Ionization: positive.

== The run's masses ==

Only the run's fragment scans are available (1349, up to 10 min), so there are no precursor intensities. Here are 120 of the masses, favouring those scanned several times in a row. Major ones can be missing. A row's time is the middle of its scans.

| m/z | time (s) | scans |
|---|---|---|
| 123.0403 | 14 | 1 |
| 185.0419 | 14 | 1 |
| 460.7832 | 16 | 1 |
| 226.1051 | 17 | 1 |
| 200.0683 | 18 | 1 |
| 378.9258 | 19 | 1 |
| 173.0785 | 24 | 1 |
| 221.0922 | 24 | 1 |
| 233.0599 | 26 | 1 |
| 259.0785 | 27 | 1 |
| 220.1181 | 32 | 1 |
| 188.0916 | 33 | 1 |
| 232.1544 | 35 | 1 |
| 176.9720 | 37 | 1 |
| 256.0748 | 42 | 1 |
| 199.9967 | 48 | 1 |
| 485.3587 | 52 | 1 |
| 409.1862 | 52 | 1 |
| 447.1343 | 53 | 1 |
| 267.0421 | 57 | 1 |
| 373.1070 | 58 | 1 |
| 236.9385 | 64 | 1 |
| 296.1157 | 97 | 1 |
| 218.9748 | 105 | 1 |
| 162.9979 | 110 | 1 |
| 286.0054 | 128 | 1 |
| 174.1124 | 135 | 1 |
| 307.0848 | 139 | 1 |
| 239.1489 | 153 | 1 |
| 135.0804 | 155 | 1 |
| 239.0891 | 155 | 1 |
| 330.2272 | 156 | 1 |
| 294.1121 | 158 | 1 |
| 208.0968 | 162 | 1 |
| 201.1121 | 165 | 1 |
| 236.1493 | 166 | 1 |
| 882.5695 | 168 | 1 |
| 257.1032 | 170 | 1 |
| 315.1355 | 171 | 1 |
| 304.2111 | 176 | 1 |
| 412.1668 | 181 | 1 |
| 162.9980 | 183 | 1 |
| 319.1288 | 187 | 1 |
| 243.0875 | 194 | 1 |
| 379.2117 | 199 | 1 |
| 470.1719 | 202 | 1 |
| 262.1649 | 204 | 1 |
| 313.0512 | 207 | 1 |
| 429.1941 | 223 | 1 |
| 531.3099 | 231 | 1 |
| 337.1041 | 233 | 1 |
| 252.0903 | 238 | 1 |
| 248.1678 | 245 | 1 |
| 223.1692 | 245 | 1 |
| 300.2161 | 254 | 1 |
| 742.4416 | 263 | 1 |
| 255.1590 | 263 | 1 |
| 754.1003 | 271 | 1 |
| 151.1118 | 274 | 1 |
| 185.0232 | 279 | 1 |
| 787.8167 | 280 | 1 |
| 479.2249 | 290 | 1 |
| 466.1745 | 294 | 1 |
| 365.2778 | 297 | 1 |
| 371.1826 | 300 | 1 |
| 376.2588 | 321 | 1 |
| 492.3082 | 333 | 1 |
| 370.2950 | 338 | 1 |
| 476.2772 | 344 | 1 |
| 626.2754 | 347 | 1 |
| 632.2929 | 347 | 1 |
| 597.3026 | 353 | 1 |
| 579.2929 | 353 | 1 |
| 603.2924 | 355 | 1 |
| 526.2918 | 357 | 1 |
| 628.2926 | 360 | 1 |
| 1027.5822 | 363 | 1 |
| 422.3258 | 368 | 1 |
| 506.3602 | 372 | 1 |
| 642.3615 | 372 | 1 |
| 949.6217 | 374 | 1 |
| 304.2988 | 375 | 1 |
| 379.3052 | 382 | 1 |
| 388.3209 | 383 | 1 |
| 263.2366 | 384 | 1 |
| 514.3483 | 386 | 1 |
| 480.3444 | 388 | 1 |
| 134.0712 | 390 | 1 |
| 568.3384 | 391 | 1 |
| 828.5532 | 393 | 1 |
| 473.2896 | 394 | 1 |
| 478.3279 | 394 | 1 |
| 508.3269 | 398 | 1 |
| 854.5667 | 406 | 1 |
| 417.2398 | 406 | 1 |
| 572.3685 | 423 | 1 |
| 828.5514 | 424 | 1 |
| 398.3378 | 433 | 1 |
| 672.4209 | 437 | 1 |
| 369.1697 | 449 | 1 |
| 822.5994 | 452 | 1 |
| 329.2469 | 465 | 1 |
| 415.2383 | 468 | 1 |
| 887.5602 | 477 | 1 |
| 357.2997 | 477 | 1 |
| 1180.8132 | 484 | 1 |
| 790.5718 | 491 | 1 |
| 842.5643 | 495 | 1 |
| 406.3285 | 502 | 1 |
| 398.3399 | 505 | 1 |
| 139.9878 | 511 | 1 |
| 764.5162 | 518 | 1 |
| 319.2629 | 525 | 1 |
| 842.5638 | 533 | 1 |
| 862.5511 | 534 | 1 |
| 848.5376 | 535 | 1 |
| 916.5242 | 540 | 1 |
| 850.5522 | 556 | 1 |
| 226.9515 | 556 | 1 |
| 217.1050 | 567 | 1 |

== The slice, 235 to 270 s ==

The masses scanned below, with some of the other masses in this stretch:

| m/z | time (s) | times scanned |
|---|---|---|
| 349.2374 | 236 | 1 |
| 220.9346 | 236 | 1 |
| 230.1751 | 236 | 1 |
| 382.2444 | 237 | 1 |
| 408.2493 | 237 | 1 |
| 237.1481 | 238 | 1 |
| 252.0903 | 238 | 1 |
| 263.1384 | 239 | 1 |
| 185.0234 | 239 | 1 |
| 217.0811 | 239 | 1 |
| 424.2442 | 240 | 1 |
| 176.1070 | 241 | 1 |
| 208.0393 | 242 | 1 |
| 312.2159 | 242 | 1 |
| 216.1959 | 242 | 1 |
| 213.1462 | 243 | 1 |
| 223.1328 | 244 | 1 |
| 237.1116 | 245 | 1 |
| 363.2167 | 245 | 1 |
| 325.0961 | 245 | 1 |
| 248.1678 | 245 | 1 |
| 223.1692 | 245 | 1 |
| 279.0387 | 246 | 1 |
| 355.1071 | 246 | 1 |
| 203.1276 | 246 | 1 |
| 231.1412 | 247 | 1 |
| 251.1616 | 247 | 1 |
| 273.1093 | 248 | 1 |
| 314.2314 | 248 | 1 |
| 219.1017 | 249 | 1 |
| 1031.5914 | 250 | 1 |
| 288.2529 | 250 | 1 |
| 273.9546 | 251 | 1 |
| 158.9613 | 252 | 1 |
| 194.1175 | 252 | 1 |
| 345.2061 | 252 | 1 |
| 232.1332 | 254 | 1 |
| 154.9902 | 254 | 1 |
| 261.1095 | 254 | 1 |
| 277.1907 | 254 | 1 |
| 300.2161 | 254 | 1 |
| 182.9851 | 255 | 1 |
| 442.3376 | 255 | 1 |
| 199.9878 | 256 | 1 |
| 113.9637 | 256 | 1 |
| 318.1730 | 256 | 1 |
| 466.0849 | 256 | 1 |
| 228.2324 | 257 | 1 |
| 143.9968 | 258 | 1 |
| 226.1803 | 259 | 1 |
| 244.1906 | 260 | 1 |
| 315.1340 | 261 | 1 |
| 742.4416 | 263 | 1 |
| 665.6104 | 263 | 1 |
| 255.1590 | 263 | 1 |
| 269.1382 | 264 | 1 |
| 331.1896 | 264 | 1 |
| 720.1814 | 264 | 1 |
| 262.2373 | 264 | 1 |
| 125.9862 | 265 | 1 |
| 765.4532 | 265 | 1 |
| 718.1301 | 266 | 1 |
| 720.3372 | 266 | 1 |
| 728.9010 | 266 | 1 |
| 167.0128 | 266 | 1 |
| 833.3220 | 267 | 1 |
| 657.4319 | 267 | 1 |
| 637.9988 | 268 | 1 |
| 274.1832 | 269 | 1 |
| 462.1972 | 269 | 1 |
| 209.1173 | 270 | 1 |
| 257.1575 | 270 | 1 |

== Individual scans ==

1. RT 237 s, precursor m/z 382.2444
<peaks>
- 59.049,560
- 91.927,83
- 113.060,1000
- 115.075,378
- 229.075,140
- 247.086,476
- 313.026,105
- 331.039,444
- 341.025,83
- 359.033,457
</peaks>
By mass alone: 115.075 C6H11O2+, 113.060 C6H9O2+, 59.049 C3H7O+.

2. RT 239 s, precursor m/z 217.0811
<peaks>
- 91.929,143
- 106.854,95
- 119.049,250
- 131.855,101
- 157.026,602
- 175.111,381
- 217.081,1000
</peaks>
Ion formula probably C8H13N2O5+. Possibly formed in the source.

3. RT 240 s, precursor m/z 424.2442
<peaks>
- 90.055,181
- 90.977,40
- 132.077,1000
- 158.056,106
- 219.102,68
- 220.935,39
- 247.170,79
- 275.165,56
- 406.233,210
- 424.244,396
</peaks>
Ion formula probably C21H34N3O6+. Likely class: Carboxylic acids and derivatives.
Peaks: 424.244: precursor; 406.233: C21H32N3O5+; 275.165: C17H23O3+; 247.170: C16H23O2+; 219.102: C13H15O3+; 158.056: C5H8N3O3+; 132.077: C4H10N3O2+; 90.055: C3H8NO2+

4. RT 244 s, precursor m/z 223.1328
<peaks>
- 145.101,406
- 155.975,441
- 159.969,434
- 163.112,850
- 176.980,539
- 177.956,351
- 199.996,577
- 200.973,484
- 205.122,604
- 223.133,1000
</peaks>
C13H19O3+; most likely C13H18O3 as [M+H]+. No structure assigned.
Peaks: 223.133: precursor; 205.122: C13H17O2+; 163.112: C11H15O+; 145.101: C11H13+

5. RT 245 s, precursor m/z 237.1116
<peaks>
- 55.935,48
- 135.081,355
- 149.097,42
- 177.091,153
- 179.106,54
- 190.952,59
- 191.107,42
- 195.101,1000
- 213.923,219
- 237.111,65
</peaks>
C13H17O4+; most likely C13H16O4 as [M+H]+. No structure assigned.
Peaks: 237.111: precursor; 195.101: C11H15O3+; 191.107: C12H15O2+; 179.106: C11H15O2+; 177.091: C11H13O2+; 149.097: C10H13O+; 135.081: C9H11O+

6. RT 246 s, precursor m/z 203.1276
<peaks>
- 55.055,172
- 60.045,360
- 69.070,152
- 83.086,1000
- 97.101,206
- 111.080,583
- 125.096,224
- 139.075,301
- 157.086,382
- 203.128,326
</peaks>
Tentatively Sebacic acid, O=C(O)CCCCCCCCC(=O)O or a related isomer (C10H18O4, [M+H]+).
Peaks: 203.128: precursor; 157.086: C8H13O3+; 139.075: C8H11O2+; 125.096: C8H13O+; 111.080: C7H11O+; 97.101: C7H13+; 83.086: C6H11+; 69.070: C5H9+; 55.055: C4H7+

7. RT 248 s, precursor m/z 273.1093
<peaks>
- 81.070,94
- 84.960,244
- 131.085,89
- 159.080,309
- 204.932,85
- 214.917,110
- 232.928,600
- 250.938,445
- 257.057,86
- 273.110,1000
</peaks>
Likely inorganic or metal-containing ion. A better scan would help confirm this.

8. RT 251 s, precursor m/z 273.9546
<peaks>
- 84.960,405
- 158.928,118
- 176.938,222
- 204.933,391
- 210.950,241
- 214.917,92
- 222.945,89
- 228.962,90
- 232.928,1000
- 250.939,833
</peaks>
Likely inorganic or metal-containing ion.

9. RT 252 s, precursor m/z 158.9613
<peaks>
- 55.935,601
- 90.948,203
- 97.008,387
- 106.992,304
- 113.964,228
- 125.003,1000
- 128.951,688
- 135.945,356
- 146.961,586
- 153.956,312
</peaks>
Likely salt cluster ion.

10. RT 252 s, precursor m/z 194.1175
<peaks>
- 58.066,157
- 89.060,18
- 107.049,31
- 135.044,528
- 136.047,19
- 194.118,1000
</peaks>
Tentatively (4-carboxyphenyl)methyl-trimethylazanium, C[N+](C)(C)Cc1ccc(C(=O)O)cc1 (C11H16NO2, [M]+).
Peaks: 194.118: precursor; 135.044: C8H7O2+; 107.049: C7H7O+; 58.066: C3H8N+
Chance of each structure for C11H16NO2 [M]+: (4-carboxyphenyl)methyl-trimethylazanium, C[N+](C)(C)Cc1ccc(C(=O)O)cc1 (58%); (3-carboxyphenyl)methyl-trimethylazanium, C[N+](C)(C)Cc1cccc(C(=O)O)c1 (6%); none of these (36%)

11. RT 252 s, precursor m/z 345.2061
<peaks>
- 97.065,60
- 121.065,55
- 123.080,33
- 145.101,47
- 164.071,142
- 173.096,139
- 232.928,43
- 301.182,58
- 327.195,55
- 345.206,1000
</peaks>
C21H29O4+; most likely C21H28O4 as [M+H]+. No structure assigned. Likely class: Steroids and steroid derivatives.
Peaks: 345.206: precursor; 327.195: C21H27O3+; 173.096: C12H13O+; 145.101: C11H13+; 123.080: C8H11O+; 121.065: C8H9O+; 97.065: C6H9O+
Chance of each structure for C21H28O4 [M+H]+: 21-hydroxypregn-4-ene-3,11,20-trione, CC12CCC(=O)C=C1CCC1C2C(=O)CC2(C)C(C(=O)CO)CCC12 (37%); CC(=O)C12OC1CC1C3CCC4=CC(=O)CCC4(C)C3C(O)CC12C (11%); CC12C(=CC(=O)CC1O)CCC1C2=CCC2(C)C(C(=O)CO)CCC12 (8%); CC12CCC(=O)C=C1CC(O)C1C2=CCC2(C)C(C(=O)CO)CCC12 (6%); none of these (38%)

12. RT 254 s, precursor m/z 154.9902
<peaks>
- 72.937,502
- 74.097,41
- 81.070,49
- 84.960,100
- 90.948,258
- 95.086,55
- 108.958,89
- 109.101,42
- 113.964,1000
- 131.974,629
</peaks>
Likely inorganic or metal-containing ion.

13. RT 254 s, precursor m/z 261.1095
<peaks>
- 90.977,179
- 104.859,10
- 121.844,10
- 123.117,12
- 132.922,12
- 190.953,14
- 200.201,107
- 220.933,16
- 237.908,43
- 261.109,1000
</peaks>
Composition C13H18NaO4+; not identified further. This ion alone may not settle the call.

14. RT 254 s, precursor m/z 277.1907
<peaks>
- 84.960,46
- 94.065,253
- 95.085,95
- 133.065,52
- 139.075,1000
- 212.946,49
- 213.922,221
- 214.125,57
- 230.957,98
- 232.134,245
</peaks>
Mass differences fit C2H7N to 232.134. Tentative formulas, best first: C16H25N2O2+ 0.73. The first would be C16H24N2O2 as [M+H]+. Assuming C16H25N2O2+: peaks explained: 232.134 C14H18NO2+, 139.075 C8H11O2+, 133.065 C9H9O+, 95.085 C7H11+, 94.065 C6H8N+.

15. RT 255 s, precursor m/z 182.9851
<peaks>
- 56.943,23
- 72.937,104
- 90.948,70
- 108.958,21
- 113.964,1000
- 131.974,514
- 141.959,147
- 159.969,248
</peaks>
Likely inorganic or metal-containing ion.

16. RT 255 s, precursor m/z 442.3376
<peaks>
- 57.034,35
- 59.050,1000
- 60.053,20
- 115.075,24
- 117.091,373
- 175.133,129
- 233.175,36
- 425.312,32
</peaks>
[M+NH4]+ of C21H44O8, probably PPG (7), CC(O)COC(C)COC(C)COC(C)COC(C)COC(C)COC(C)CO. Likely class: Organooxygen compounds.
Peaks: 175.133: C9H19O3+; 117.091: C6H13O2+; 59.050: C3H7O+
Chance of each structure for C21H44O8 [M+NH4]+: PPG (7), CC(O)COC(C)COC(C)COC(C)COC(C)COC(C)COC(C)CO (86%); CC(O)COCC(C)OCC(C)OCC(C)OCC(C)OCC(C)OCC(C)O (3%); none of these (11%)

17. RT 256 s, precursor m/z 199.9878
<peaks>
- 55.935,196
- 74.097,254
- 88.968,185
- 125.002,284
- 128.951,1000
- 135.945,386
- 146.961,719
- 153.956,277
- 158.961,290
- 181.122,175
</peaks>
Likely inorganic or metal-containing ion.

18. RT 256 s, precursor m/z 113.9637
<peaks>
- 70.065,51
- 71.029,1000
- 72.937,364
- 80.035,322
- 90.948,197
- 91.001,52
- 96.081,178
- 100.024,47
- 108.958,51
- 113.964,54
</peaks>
Probably not a sample metabolite as such: iron adduct ion, FeC2H4NO+. A better scan would help confirm this.

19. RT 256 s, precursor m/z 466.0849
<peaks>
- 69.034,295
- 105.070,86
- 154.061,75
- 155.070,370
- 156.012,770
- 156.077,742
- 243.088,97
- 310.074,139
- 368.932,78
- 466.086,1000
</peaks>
[M+H]+ of C18H19N5O6S2, probably COc1cc(NS(=O)(=O)c2ccc(NS(=O)(=O)c3ccc(N)cc3)cc2)nc(OC)n1. Likely class: Benzene and substituted derivatives.
Peaks: 466.086: precursor; 310.074: C14H16NO5S+; 243.088: C12H11N4O2+; 156.077: C6H10N3O2+ (piece *Nc1cc(OC)nc(OC)n1); 156.012: C6H6NO2S+ (piece *S(=O)(=O)c1ccc(N)cc1); 155.070: C8H11O3+; 154.061: C6H8N3O2+ (piece *Nc1cc(OC)nc(OC)n1); 105.070: C8H9+; 69.034: C4H5O+
Chance of each structure for C18H19N5O6S2 [M+H]+: COc1cc(NS(=O)(=O)c2ccc(NS(=O)(=O)c3ccc(N)cc3)cc2)nc(OC)n1 (73%); none of these (27%)

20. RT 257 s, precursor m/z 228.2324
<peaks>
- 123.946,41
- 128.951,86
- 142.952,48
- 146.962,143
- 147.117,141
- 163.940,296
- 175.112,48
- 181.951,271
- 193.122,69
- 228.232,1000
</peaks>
Likely inorganic or metal-containing ion.

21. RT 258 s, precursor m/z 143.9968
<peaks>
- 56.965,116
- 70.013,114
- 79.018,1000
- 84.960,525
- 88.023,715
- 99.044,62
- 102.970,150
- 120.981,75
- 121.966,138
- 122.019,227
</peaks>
Likely inorganic or metal-containing ion. A better scan would help confirm this.

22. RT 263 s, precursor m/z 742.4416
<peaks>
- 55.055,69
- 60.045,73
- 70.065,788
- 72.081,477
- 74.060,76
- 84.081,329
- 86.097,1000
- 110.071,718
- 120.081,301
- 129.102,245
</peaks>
By mass alone: 129.102 C6H13N2O+, 120.081 C8H10N+, 110.071 C5H8N3+, 86.097 C5H12N+, 84.081 C5H10N+, 74.060 C3H8NO+, 72.081 C4H10N+, 70.065 C4H8N+, 60.045 C2H6NO+, 55.055 C4H7+. Possible markers: 120.081 (phenylalanine immonium), 110.071 (histidine immonium), 86.097 (leucine or isoleucine immonium). Tentative formulas, best first: C44H60N3O7+ 0.08.

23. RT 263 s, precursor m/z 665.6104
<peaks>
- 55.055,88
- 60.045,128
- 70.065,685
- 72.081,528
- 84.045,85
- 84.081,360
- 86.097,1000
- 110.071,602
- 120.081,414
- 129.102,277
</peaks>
By mass alone: 129.102 C6H13N2O+, 120.081 C8H10N+, 110.071 C5H8N3+, 86.097 C5H12N+, 84.081 C5H10N+, 84.045 C4H6NO+, 72.081 C4H10N+, 70.065 C4H8N+, 60.045 C2H6NO+, 55.055 C4H7+. Possible markers: 120.081 (phenylalanine immonium), 110.071 (histidine immonium), 86.097 (leucine or isoleucine immonium).

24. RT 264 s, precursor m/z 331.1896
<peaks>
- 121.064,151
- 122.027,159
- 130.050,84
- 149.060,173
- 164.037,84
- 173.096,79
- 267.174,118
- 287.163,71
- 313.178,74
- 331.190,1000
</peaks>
C20H27O4+; most likely C20H26O4 as [M+H]+. No structure assigned.
Peaks: 331.190: precursor; 287.163: C18H23O3+; 267.174: C19H23O+; 173.096: C12H13O+; 149.060: C9H9O2+; 121.064: C8H9O+
Chance of each structure for C20H26O4 [M+H]+: CC12CCC(=O)C=C1CCC1C2C(=O)CC2(C)C(C(=O)O)CCC12 (in silico) (17%); CC12C=CC(=O)CC1=CCC1C2CCC2(C)C1CCC2(O)C(=O)O (4%); none of these (79%)

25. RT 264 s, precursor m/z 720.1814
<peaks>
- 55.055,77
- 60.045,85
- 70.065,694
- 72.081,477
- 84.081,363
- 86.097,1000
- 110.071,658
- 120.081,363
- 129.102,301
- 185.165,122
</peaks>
By mass alone: 129.102 C6H13N2O+, 120.081 C8H10N+, 110.071 C5H8N3+, 86.097 C5H12N+, 84.081 C5H10N+, 72.081 C4H10N+, 70.065 C4H8N+, 60.045 C2H6NO+, 55.055 C4H7+. Possible markers: 120.081 (phenylalanine immonium), 110.071 (histidine immonium), 86.097 (leucine or isoleucine immonium). Tentative formulas, best first: C38H30N3O12+ 0.12.

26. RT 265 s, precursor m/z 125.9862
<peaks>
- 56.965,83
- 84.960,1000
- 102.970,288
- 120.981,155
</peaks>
Probably not a sample metabolite as such: calcium adduct ion, CaC3H4NO2+.

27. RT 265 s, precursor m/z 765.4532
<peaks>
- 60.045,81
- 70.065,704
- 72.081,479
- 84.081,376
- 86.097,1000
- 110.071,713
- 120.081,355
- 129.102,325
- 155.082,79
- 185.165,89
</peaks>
By mass alone: 155.082 C7H11N2O2+, 129.102 C6H13N2O+, 120.081 C8H10N+, 110.071 C5H8N3+, 86.097 C5H12N+, 84.081 C5H10N+, 72.081 C4H10N+, 70.065 C4H8N+, 60.045 C2H6NO+. Possible markers: 120.081 (phenylalanine immonium), 110.071 (histidine immonium), 86.097 (leucine or isoleucine immonium).

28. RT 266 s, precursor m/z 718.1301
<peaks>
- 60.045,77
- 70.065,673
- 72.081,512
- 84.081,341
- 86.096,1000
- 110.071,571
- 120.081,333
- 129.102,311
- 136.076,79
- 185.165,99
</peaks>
By mass alone: 136.076 C8H10NO+, 129.102 C6H13N2O+, 120.081 C8H10N+, 110.071 C5H8N3+, 86.096 C5H12N+, 84.081 C5H10N+, 72.081 C4H10N+, 70.065 C4H8N+, 60.045 C2H6NO+. Possible markers: 120.081 (phenylalanine immonium), 110.071 (histidine immonium), 86.096 (leucine or isoleucine immonium).

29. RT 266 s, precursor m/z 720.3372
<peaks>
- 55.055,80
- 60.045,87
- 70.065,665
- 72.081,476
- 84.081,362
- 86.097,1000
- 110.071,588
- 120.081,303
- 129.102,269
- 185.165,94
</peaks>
By mass alone: 129.102 C6H13N2O+, 120.081 C8H10N+, 110.071 C5H8N3+, 86.097 C5H12N+, 84.081 C5H10N+, 72.081 C4H10N+, 70.065 C4H8N+, 60.045 C2H6NO+, 55.055 C4H7+. Possible markers: 120.081 (phenylalanine immonium), 110.071 (histidine immonium), 86.097 (leucine or isoleucine immonium).

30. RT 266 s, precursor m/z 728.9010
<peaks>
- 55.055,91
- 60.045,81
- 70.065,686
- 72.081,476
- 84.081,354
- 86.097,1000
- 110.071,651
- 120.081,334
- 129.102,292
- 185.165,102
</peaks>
By mass alone: 129.102 C6H13N2O+, 120.081 C8H10N+, 110.071 C5H8N3+, 86.097 C5H12N+, 84.081 C5H10N+, 72.081 C4H10N+, 70.065 C4H8N+, 60.045 C2H6NO+, 55.055 C4H7+. Possible markers: 120.081 (phenylalanine immonium), 110.071 (histidine immonium), 86.097 (leucine or isoleucine immonium).

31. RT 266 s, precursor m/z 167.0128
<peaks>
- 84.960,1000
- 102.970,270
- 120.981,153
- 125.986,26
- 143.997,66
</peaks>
Likely inorganic or metal-containing ion.

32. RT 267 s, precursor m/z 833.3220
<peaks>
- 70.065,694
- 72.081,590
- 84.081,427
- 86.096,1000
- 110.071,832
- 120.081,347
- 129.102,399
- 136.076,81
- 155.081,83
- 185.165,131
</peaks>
By mass alone: 155.081 C7H11N2O2+, 136.076 C8H10NO+, 129.102 C6H13N2O+, 120.081 C8H10N+, 110.071 C5H8N3+, 86.096 C5H12N+, 84.081 C5H10N+, 72.081 C4H10N+, 70.065 C4H8N+. Possible markers: 120.081 (phenylalanine immonium), 110.071 (histidine immonium), 86.096 (leucine or isoleucine immonium).

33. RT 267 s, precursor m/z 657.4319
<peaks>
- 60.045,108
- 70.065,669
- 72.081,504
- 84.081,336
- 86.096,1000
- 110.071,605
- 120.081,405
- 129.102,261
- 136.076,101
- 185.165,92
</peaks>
By mass alone: 136.076 C8H10NO+, 129.102 C6H13N2O+, 120.081 C8H10N+, 110.071 C5H8N3+, 86.096 C5H12N+, 84.081 C5H10N+, 72.081 C4H10N+, 70.065 C4H8N+, 60.045 C2H6NO+. Possible markers: 120.081 (phenylalanine immonium), 110.071 (histidine immonium), 86.096 (leucine or isoleucine immonium).

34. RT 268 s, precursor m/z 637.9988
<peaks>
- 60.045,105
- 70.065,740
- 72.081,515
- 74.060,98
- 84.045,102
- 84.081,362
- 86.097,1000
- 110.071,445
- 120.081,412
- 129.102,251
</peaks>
By mass alone: 129.102 C6H13N2O+, 120.081 C8H10N+, 110.071 C5H8N3+, 86.097 C5H12N+, 84.081 C5H10N+, 84.045 C4H6NO+, 74.060 C3H8NO+, 72.081 C4H10N+, 70.065 C4H8N+, 60.045 C2H6NO+. Possible markers: 120.081 (phenylalanine immonium), 110.071 (histidine immonium), 86.097 (leucine or isoleucine immonium).

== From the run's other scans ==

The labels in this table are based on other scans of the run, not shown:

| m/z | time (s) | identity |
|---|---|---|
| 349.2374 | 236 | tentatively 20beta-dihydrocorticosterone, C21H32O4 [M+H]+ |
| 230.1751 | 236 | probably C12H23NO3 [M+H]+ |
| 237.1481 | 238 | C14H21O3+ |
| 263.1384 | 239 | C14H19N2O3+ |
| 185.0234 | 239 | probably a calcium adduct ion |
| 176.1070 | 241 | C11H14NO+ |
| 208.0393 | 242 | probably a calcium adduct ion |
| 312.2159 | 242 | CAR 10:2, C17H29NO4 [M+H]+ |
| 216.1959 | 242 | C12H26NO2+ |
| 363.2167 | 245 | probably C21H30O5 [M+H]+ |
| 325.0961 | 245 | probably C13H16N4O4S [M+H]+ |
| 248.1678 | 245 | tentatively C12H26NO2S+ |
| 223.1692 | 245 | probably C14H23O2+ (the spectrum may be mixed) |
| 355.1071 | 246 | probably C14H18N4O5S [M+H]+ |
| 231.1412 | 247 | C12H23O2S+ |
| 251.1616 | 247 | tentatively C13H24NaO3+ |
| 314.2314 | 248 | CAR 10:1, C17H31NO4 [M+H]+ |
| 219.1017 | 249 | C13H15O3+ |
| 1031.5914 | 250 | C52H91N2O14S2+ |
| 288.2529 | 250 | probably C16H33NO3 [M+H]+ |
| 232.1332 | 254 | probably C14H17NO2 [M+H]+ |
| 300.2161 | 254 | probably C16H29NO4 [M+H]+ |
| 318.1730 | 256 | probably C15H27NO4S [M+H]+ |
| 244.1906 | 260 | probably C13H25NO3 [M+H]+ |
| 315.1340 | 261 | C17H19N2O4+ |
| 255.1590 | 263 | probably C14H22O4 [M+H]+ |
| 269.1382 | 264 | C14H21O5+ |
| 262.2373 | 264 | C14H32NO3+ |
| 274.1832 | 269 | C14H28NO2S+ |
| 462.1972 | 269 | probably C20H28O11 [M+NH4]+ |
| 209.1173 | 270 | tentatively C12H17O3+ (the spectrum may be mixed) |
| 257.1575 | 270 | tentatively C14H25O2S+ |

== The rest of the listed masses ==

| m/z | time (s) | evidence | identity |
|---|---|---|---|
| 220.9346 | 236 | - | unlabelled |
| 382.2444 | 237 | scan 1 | unlabelled |
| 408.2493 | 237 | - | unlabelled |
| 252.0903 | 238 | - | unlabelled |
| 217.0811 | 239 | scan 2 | tentatively C8H13N2O5+ |
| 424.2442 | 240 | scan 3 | tentatively C21H34N3O6+ |
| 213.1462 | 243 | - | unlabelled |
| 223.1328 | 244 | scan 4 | probably C13H18O3 [M+H]+ |
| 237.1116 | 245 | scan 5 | probably C13H16O4 [M+H]+ |
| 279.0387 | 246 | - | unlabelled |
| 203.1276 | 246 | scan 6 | tentatively Sebacic acid or an isomer, C10H18O4 [M+H]+ |
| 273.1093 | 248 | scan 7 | probably an inorganic or metal-containing ion |
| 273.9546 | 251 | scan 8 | probably an inorganic or metal-containing ion |
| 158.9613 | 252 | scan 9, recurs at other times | probably a salt cluster ion (perhaps background, or a peak's tail) |
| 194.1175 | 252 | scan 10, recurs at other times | tentatively (4-carboxyphenyl)methyl-trimethylazanium, C11H16NO2 [M]+, usually a lab contaminant (perhaps background, or a peak's tail) |
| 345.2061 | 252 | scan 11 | probably C21H28O4 [M+H]+ |
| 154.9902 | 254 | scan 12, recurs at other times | probably an inorganic or metal-containing ion (perhaps background, or a peak's tail) |
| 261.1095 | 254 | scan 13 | probably C13H18NaO4+ |
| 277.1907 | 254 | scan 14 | unlabelled |
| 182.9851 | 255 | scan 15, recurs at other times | probably an inorganic or metal-containing ion (perhaps background, or a peak's tail) |
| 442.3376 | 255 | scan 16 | likely PPG (7), C21H44O8 [M+NH4]+, usually a lab contaminant |
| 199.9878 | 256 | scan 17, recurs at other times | probably an inorganic or metal-containing ion (perhaps background, or a peak's tail) |
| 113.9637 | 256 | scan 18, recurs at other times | probably an iron adduct ion (perhaps background, or a peak's tail) |
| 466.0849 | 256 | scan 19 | likely COc1cc(NS(=O)(=O)c2ccc(NS(=O)(=O)c3ccc(N)cc3)cc2)nc(OC)n1, C18H19N5O6S2 [M+H]+, often an added standard |
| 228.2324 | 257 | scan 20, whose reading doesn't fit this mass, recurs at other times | unlabelled (perhaps background, or a peak's tail) |
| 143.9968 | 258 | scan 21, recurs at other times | probably an inorganic or metal-containing ion (perhaps background, or a peak's tail) |
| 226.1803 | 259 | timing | probably [M+H-H2O]+ of the molecule that gives 244.1906 (C13H25NO3) |
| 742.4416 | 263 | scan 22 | unlabelled |
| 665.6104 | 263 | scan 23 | unlabelled |
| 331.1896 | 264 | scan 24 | probably C20H26O4 [M+H]+ |
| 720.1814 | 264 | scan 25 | unlabelled |
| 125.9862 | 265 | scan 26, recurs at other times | probably a calcium adduct ion (perhaps background, or a peak's tail) |
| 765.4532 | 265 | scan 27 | unlabelled |
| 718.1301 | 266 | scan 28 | unlabelled |
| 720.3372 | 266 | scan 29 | unlabelled |
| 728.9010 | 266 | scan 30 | unlabelled |
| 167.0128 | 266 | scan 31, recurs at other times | probably an inorganic or metal-containing ion (perhaps background, or a peak's tail) |
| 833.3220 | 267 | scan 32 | unlabelled |
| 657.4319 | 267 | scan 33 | unlabelled |
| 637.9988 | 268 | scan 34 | unlabelled |

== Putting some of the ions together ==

- At 260 s, 2 masses probably come from one molecule, C13H25NO3: 244.1906 [M+H]+ and 226.1803 [M+H-H2O]+.